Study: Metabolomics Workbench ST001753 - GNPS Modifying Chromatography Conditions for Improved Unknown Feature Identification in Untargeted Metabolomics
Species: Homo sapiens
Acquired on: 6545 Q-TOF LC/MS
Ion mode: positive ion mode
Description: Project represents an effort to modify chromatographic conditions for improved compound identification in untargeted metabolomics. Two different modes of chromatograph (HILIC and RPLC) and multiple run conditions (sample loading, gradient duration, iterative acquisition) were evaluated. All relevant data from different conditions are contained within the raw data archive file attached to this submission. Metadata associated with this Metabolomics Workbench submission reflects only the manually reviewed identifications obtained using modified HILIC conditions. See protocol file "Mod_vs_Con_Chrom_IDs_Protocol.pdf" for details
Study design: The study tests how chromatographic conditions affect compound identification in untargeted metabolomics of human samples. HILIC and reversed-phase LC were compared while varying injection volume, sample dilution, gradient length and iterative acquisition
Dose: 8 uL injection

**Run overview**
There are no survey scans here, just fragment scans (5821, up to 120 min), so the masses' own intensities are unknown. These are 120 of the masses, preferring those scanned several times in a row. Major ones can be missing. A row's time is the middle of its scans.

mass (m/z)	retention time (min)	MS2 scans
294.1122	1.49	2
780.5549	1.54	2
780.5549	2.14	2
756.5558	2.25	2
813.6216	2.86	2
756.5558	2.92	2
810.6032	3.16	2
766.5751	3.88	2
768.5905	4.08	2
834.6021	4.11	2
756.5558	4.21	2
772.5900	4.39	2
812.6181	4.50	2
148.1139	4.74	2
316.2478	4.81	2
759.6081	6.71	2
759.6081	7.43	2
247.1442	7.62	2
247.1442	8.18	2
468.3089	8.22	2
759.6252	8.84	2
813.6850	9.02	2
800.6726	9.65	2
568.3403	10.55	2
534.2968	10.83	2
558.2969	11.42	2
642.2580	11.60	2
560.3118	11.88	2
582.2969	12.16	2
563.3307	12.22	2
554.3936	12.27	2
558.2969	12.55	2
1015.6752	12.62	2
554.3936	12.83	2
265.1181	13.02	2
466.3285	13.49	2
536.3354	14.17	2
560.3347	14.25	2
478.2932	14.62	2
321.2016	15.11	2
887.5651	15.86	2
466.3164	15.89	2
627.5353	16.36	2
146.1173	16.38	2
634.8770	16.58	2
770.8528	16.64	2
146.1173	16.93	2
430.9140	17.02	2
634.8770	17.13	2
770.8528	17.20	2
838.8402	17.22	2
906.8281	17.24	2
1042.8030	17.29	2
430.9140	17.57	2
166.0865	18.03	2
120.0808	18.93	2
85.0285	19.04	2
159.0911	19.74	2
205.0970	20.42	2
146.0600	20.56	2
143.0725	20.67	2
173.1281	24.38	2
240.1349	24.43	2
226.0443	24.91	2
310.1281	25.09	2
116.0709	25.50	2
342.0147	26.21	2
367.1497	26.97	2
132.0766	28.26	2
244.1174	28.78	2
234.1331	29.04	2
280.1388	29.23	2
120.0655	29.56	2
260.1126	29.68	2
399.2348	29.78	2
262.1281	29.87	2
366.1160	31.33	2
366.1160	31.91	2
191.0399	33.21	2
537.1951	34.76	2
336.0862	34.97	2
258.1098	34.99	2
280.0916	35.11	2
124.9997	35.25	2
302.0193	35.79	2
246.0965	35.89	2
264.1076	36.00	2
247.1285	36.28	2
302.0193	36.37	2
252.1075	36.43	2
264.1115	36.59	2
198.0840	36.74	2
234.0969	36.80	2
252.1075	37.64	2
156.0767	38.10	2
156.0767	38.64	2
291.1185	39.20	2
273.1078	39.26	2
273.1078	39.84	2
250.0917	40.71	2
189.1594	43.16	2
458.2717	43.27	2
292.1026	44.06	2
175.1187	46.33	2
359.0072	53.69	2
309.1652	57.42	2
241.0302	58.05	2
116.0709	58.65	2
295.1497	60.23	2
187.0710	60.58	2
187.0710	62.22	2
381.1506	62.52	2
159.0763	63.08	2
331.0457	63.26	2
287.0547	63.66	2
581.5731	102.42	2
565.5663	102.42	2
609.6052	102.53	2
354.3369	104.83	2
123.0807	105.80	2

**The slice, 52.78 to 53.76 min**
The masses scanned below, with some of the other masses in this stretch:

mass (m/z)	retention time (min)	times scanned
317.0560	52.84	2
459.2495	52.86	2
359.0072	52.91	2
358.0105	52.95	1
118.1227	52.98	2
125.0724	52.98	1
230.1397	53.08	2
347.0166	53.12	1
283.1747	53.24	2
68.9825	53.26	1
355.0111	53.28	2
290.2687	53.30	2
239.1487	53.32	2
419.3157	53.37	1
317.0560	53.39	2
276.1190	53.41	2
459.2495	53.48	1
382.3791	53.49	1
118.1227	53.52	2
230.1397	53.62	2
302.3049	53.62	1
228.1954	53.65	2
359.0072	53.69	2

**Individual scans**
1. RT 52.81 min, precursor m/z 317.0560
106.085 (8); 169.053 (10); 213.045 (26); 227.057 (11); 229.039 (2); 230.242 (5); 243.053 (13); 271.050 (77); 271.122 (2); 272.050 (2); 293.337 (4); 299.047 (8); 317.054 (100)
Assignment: Formula candidates: C10H13N4O6S+, score 0.21. Losses from the precursor: CH2O2 to 271.050.

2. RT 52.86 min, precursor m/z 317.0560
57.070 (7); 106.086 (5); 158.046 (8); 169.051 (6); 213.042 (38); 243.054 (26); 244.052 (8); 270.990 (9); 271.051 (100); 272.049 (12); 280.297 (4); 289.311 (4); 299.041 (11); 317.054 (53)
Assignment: Formula candidates: C10H13N4O6S+, score 0.29. Losses from the precursor: CH2O2 to 271.051, C2H2O3 to 243.054. Fragments with one fitting formula: 106.086 C4H12NO2+, 57.070 C4H9+.

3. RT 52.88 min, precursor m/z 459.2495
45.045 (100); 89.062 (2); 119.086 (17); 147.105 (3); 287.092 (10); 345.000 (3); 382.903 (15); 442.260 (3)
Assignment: Formula candidates: C25H35N2O6+, score 0.19. Fragments with one fitting formula: 119.086 C9H11+.

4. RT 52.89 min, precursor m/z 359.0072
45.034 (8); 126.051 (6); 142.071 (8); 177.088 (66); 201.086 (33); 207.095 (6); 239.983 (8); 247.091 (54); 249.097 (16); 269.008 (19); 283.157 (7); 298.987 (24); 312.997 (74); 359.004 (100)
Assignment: Losses from the precursor: C2H4O2 to 298.987. Fragments with one fitting formula: 45.034 C2H5O+.

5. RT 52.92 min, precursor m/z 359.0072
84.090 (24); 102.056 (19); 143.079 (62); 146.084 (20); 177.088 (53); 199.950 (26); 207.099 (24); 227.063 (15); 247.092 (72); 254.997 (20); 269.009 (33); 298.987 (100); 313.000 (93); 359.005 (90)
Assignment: Losses from the precursor: CH2O2 to 313.000, C2H4O2 to 298.987. Fragments with one fitting formula: 102.056 C4H8NO2+.

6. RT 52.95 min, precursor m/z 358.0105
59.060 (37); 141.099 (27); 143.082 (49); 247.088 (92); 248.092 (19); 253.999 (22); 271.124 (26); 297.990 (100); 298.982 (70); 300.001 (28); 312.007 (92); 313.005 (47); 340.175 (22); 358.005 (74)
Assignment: Losses from the precursor: C2H4O2 to 297.990. Fragments with one fitting formula: 59.060 C2H7N2+.

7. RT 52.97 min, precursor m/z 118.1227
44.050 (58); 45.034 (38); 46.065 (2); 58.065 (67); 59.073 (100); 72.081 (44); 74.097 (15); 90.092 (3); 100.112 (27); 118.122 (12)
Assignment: Likely N,N-Diethylethanolamine, CCN(CC)CCO (C6H15NO, [M+H]+). Class: Organonitrogen compounds.
Annotated peaks:
- 118.122 precursor
- 100.112 C6H14N+ (loss of H2O)
- 74.097 C4H12N+ (loss of C2H4O)
- 72.081 C4H10N+ (loss of C2H6O)
- 58.065 C3H8N+ (loss of C3H8O)
- 45.034 C2H5O+ (loss of C4H11N)
- 44.050 C2H6N+ (loss of C4H10O)
Ranked candidates for C6H15NO [M+H]+:
- N,N-Diethylethanolamine, CCN(CC)CCO, p=80%
- other, p=20%

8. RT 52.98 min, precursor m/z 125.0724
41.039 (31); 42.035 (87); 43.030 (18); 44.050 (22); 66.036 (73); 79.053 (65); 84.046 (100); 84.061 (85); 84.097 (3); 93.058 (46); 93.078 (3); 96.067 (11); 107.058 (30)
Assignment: Fragments with one fitting formula: 44.050 C2H6N+, 42.035 C2H4N+, 41.039 C3H5+.

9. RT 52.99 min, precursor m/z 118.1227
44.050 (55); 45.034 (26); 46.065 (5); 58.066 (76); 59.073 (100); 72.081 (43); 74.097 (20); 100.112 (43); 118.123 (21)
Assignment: Likely N,N-Diethylethanolamine, CCN(CC)CCO (C6H15NO, [M+H]+).
Annotated peaks:
- 118.123 precursor
- 100.112 C6H14N+ (loss of H2O)
- 74.097 C4H12N+ (loss of C2H4O)
- 72.081 C4H10N+ (loss of C2H6O)
- 58.066 C3H8N+ (loss of C3H8O)
- 46.065 C2H8N+ (loss of C4H8O)
- 45.034 C2H5O+ (loss of C4H11N)
- 44.050 C2H6N+ (loss of C4H10O)
Ranked candidates for C6H15NO [M+H]+:
- N,N-Diethylethanolamine, CCN(CC)CCO, p=80%
- other, p=20%

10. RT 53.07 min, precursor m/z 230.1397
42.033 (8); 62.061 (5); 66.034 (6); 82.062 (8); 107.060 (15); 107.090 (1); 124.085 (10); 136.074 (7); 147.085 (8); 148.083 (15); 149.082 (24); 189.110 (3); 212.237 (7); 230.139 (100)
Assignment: Best ion formula, uncertain: C12H16N5+. This scan alone may not settle the call.
Annotated peaks:
- 230.139 precursor
- 149.082 C7H9N4+ (loss of C5H7N)
- 136.074 C6H8N4+•
- 107.060 C6H7N2+ (loss of C6H9N3)
- 66.034 C4H4N+ (loss of C8H12N4)
- 42.033 C2H4N+ (loss of C10H12N4)

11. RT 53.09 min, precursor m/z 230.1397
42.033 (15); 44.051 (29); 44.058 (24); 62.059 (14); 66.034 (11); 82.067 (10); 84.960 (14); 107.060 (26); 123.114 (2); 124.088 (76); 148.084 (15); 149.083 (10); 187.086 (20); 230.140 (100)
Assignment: Ion formula C12H16N5+; adduct and structure open. This scan alone may not settle the call.

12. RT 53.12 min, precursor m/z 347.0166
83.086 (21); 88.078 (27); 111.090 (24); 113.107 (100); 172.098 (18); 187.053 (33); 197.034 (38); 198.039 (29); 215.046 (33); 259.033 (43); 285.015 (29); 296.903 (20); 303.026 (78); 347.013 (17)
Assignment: Best ion formula, uncertain: C10H16N2NaO4S3+.
Annotated peaks:
- 347.013 precursor
- 303.026 C9H16N2NaO2S3+ (loss of CO2)
- 285.015 C9H14N2NaOS3+ (loss of CH2O3)
- 259.033 C10H13NO3S2+•
- 215.046 C6H12N2NaO3S+ (loss of C4H4OS2)
- 198.039 C9H12NS2+ (loss of CH4NNaO4S)
- 197.034 C6H10N2NaO2S+ (loss of C4H6O2S2)
- 187.053 C7H11N2O2S+ (loss of C3H5NaO2S2)
- 113.107 C6H13N2+
- 111.090 C4H12N2Na+
- 83.086 C6H11+

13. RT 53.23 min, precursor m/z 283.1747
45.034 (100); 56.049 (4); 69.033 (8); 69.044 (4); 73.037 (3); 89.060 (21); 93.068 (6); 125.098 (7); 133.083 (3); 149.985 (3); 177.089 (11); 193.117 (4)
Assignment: Likely Hexaethylene glycol, OCCOCCOCCOCCOCCOCCO (C12H26O7, [M+H]+). Class: Organooxygen compounds. This scan alone may not settle the call.
Annotated peaks:
- 89.060 C4H9O2+ (loss of C8H18O5)
- 69.033 C4H5O+
- 45.034 C2H5O+
Ranked candidates for C12H26O7 [M+H]+:
- Hexaethylene glycol, OCCOCCOCCOCCOCCOCCO, p=81%
- other, p=19%

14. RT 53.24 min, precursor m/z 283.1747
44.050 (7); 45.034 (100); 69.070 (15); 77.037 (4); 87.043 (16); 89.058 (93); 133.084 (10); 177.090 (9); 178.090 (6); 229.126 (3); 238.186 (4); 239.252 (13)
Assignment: Likely Hexaethylene glycol, OCCOCCOCCOCCOCCOCCO (C12H26O7, [M+H]+). This scan alone may not settle the call.
Annotated peaks:
- 87.043 C4H7O2+
- 69.070 C5H9+
- 45.034 C2H5O+
Ranked candidates for C12H26O7 [M+H]+:
- Hexaethylene glycol, OCCOCCOCCOCCOCCOCCO, p=81%
- other, p=19%

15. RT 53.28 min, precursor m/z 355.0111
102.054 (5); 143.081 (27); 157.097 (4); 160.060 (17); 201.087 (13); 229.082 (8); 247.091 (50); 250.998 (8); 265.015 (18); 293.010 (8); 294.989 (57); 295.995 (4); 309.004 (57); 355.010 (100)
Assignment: Losses from the precursor: CH2O2 to 309.004, C2H4O2 to 294.989. Fragments with one fitting formula: 143.081 C6H11N2O2+, 102.054 C4H8NO2+.

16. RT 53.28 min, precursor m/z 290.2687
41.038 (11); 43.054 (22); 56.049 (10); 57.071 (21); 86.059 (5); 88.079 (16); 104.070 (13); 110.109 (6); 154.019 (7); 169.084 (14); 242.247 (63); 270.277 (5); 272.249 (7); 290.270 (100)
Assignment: Best ion formula, uncertain: C16H36NO3+.
Annotated peaks:
- 290.270 precursor
- 242.247 C15H32NO+ (loss of CH4O2)
- 104.070 C4H10NO2+ (loss of C12H26O)
- 86.059 C4H8NO+
- 57.071 C4H9+
- 56.049 C3H6N+
- 43.054 C3H7+
- 41.038 C3H5+

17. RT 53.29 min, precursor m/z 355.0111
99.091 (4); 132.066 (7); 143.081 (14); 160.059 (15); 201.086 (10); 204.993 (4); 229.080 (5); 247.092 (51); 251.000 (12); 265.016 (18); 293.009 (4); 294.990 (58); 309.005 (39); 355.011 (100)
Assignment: Losses from the precursor: CH2O2 to 309.005, C2H4O2 to 294.990. Fragments with one fitting formula: 143.081 C6H11N2O2+, 132.066 C5H10NO3+, 99.091 C5H11N2+.

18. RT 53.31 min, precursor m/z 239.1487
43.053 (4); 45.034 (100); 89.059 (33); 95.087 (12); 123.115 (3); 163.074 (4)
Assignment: Likely pentaethylene glycol, OCCOCCOCCOCCOCCO (C10H22O6, [M+H]+).
Annotated peaks:
- 89.059 C4H9O2+ (loss of C6H14O4)
- 45.034 C2H5O+ (loss of C8H18O5)
Ranked candidates for C10H22O6 [M+H]+:
- pentaethylene glycol, OCCOCCOCCOCCOCCO, p=76%
- other, p=24%

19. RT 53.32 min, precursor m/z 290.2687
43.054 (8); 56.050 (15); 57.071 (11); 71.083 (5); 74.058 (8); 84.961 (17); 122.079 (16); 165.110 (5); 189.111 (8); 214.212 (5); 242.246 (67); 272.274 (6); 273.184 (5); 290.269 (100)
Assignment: Ion C16H36NO3+, likely [M+H]+ of C16H35NO3; structure open. This scan alone may not settle the call.
Annotated peaks:
- 290.269 precursor
- 242.246 C15H32NO+ (loss of CH4O2)
- 57.071 C4H9+
- 56.050 C3H6N+
- 43.054 C3H7+
Ranked candidates for C16H32O3 [M+NH4]+:
- hydroxyhexadecanoate, CCCCCCCCCCCCCCC(O)C(=O)O, p=12%
- other, p=88%

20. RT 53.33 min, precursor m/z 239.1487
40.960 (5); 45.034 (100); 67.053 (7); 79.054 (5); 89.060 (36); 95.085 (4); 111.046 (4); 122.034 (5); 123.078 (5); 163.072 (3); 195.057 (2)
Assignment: Likely pentaethylene glycol, OCCOCCOCCOCCOCCO or a close isomer (C10H22O6, [M+H]+).
Annotated peaks:
- 89.060 C4H9O2+ (loss of C6H14O4)
- 79.054 C6H7+
- 45.034 C2H5O+ (loss of C8H18O5)
Ranked candidates for C10H22O6 [M+H]+:
- pentaethylene glycol, OCCOCCOCCOCCOCCO, p=40%
- other, p=60%

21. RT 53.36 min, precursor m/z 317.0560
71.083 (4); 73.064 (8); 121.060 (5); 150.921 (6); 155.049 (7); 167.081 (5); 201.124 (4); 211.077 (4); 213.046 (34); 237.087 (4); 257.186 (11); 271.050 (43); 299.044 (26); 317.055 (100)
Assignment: Formula candidates: C10H13N4O6S+, score 0.15. Losses from the precursor: H2O to 299.044, CH2O2 to 271.050.

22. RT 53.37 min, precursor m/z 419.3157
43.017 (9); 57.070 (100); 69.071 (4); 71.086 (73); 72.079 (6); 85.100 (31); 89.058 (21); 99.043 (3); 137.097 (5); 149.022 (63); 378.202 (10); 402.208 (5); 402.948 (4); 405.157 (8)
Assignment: Best ion formula, uncertain: C26H43O4+. This spectrum alone may not be enough to confirm it.
Annotated peaks:
- 137.097 C9H13O+
- 85.100 C6H13+
- 71.086 C5H11+
- 57.070 C4H9+
- 43.017 C2H3O+

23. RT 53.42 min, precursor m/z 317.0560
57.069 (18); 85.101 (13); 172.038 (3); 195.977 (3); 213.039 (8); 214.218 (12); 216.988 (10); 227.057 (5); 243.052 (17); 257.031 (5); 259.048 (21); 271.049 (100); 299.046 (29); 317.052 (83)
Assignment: Formula candidates: C10H13N4O6S+, score 0.25. Losses from the precursor: H2O to 299.046, CH2O2 to 271.049. Fragments with one fitting formula: 85.101 C6H13+, 57.069 C4H9+.

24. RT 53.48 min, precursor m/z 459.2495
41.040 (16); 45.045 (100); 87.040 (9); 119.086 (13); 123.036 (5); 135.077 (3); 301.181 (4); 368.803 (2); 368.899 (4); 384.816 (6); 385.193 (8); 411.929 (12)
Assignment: Fragments with one fitting formula: 119.086 C9H11+, 41.040 C3H5+.

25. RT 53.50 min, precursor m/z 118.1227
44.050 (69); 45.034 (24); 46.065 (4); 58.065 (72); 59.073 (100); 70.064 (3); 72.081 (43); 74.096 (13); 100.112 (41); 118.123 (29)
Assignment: Likely N,N-Diethylethanolamine, CCN(CC)CCO (C6H15NO, [M+H]+).
Annotated peaks:
- 118.123 precursor
- 100.112 C6H14N+ (loss of H2O)
- 74.096 C4H12N+ (loss of C2H4O)
- 72.081 C4H10N+ (loss of C2H6O)
- 58.065 C3H8N+ (loss of C3H8O)
- 45.034 C2H5O+ (loss of C4H11N)
- 44.050 C2H6N+ (loss of C4H10O)
Ranked candidates for C6H15NO [M+H]+:
- N,N-Diethylethanolamine, CCN(CC)CCO, p=80%
- other, p=20%

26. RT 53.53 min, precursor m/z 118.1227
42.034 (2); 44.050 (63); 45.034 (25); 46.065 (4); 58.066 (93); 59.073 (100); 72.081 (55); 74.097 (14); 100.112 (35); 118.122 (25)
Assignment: Likely N,N-Diethylethanolamine, CCN(CC)CCO (C6H15NO, [M+H]+). Class: Organonitrogen compounds.
Annotated peaks:
- 118.122 precursor
- 100.112 C6H14N+ (loss of H2O)
- 74.097 C4H12N+ (loss of C2H4O)
- 72.081 C4H10N+ (loss of C2H6O)
- 58.066 C3H8N+ (loss of C3H8O)
- 46.065 C2H8N+ (loss of C4H8O)
- 45.034 C2H5O+ (loss of C4H11N)
- 44.050 C2H6N+ (loss of C4H10O)
Ranked candidates for C6H15NO [M+H]+:
- N,N-Diethylethanolamine, CCN(CC)CCO, p=80%
- other, p=20%

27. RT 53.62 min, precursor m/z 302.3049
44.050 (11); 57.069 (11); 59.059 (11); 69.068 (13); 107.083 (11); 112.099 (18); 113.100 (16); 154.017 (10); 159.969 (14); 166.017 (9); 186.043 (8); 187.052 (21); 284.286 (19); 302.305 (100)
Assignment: Best ion formula, uncertain: C18H40NO2+.

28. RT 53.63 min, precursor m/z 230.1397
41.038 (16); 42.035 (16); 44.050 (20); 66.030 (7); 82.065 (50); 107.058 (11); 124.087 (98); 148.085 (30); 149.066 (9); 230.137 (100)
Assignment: Fragments with one fitting formula: 82.065 C5H8N+, 44.050 C2H6N+, 41.038 C3H5+.

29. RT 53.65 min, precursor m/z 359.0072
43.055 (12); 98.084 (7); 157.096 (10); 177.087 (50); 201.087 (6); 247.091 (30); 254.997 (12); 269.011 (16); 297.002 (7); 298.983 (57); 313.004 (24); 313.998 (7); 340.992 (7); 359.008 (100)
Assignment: No confident match or formula.

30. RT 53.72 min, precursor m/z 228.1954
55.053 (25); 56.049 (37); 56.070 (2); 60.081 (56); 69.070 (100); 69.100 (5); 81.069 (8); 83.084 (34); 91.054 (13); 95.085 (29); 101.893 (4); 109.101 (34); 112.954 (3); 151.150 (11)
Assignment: Ion C13H26NO2+, likely [M+H]+ of C13H25NO2; structure open.
Annotated peaks:
- 109.101 C8H13+ (loss of C5H13NO2)
- 95.085 C7H11+ (loss of C6H15NO2)
- 91.054 C7H7+
- 81.069 C6H9+ (loss of C7H17NO2)
- 69.070 C5H9+ (loss of C8H17NO2)
- 60.081 C3H10N+ (loss of C10H16O2)
- 56.049 C3H6N+ (loss of C10H20O2)
- 55.053 C4H7+ (loss of C9H19NO2)
Ranked candidates for C13H25NO2 [M+H]+:
- 13-aminotridec-8-enoic acid, NCCCCC=CCCCCCCC(=O)O, p=25%
- CC(C)=CCCC(C)CNC(C)(C)C(=O)O, p=8%
- N-(10-oxoundecyl)acetamide, CC(=O)CCCCCCCCCNC(C)=O, p=5%
- N-(11-oxoundecyl)acetamide, CC(=O)NCCCCCCCCCCC=O, p=4%
- other, p=58%

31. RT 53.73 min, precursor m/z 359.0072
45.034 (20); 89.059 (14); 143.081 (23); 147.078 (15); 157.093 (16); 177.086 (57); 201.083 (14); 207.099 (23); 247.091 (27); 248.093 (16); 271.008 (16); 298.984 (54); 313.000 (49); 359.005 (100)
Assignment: Losses from the precursor: CH2O2 to 313.000, C2H4O2 to 298.984. Fragments with one fitting formula: 89.059 C4H9O2+, 45.034 C2H5O+. Commonly read as 89.059 (polyethylene glycol unit), though other structures fit.

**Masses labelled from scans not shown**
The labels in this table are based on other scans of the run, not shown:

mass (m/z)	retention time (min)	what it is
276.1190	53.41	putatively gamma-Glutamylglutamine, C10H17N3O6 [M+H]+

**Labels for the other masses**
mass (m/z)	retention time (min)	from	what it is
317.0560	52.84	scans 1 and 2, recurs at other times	unlabelled (perhaps background, or a peak's tail)
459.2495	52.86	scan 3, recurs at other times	unlabelled (perhaps background, or a peak's tail)
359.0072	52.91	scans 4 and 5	unlabelled
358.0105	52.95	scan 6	unlabelled
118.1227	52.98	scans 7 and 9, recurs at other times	likely N,N-Diethylethanolamine, C6H15NO [M+H]+, usually a lab contaminant (perhaps background, or a peak's tail)
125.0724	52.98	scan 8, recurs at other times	unlabelled (perhaps background, or a peak's tail)
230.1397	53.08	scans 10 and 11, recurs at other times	tentatively C12H16N5+ (perhaps background, or a peak's tail)
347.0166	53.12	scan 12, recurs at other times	tentatively C10H16N2NaO4S3+ (perhaps background, or a peak's tail)
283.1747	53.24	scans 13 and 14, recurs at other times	likely Hexaethylene glycol, C12H26O7 [M+H]+, usually a lab contaminant (perhaps background, or a peak's tail)
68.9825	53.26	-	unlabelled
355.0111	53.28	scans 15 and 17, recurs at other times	unlabelled (perhaps background, or a peak's tail)
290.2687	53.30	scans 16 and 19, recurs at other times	probably C16H35NO3 [M+H]+ (perhaps background, or a peak's tail)
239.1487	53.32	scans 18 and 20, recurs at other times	likely pentaethylene glycol, C10H22O6 [M+H]+, usually a lab contaminant (perhaps background, or a peak's tail)
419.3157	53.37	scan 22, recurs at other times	tentatively C26H43O4+ (perhaps background, or a peak's tail)
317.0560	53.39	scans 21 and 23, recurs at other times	unlabelled (perhaps background, or a peak's tail)
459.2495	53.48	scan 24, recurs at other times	unlabelled (perhaps background, or a peak's tail)
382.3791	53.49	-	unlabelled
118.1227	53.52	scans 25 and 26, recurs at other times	likely N,N-Diethylethanolamine, C6H15NO [M+H]+, usually a lab contaminant (perhaps background, or a peak's tail)
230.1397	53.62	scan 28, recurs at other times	unlabelled (perhaps background, or a peak's tail)
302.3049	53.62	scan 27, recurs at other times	tentatively C18H40NO2+ (perhaps background, or a peak's tail)
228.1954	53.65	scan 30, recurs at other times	probably C13H25NO2 [M+H]+ (perhaps background, or a peak's tail)
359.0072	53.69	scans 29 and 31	unlabelled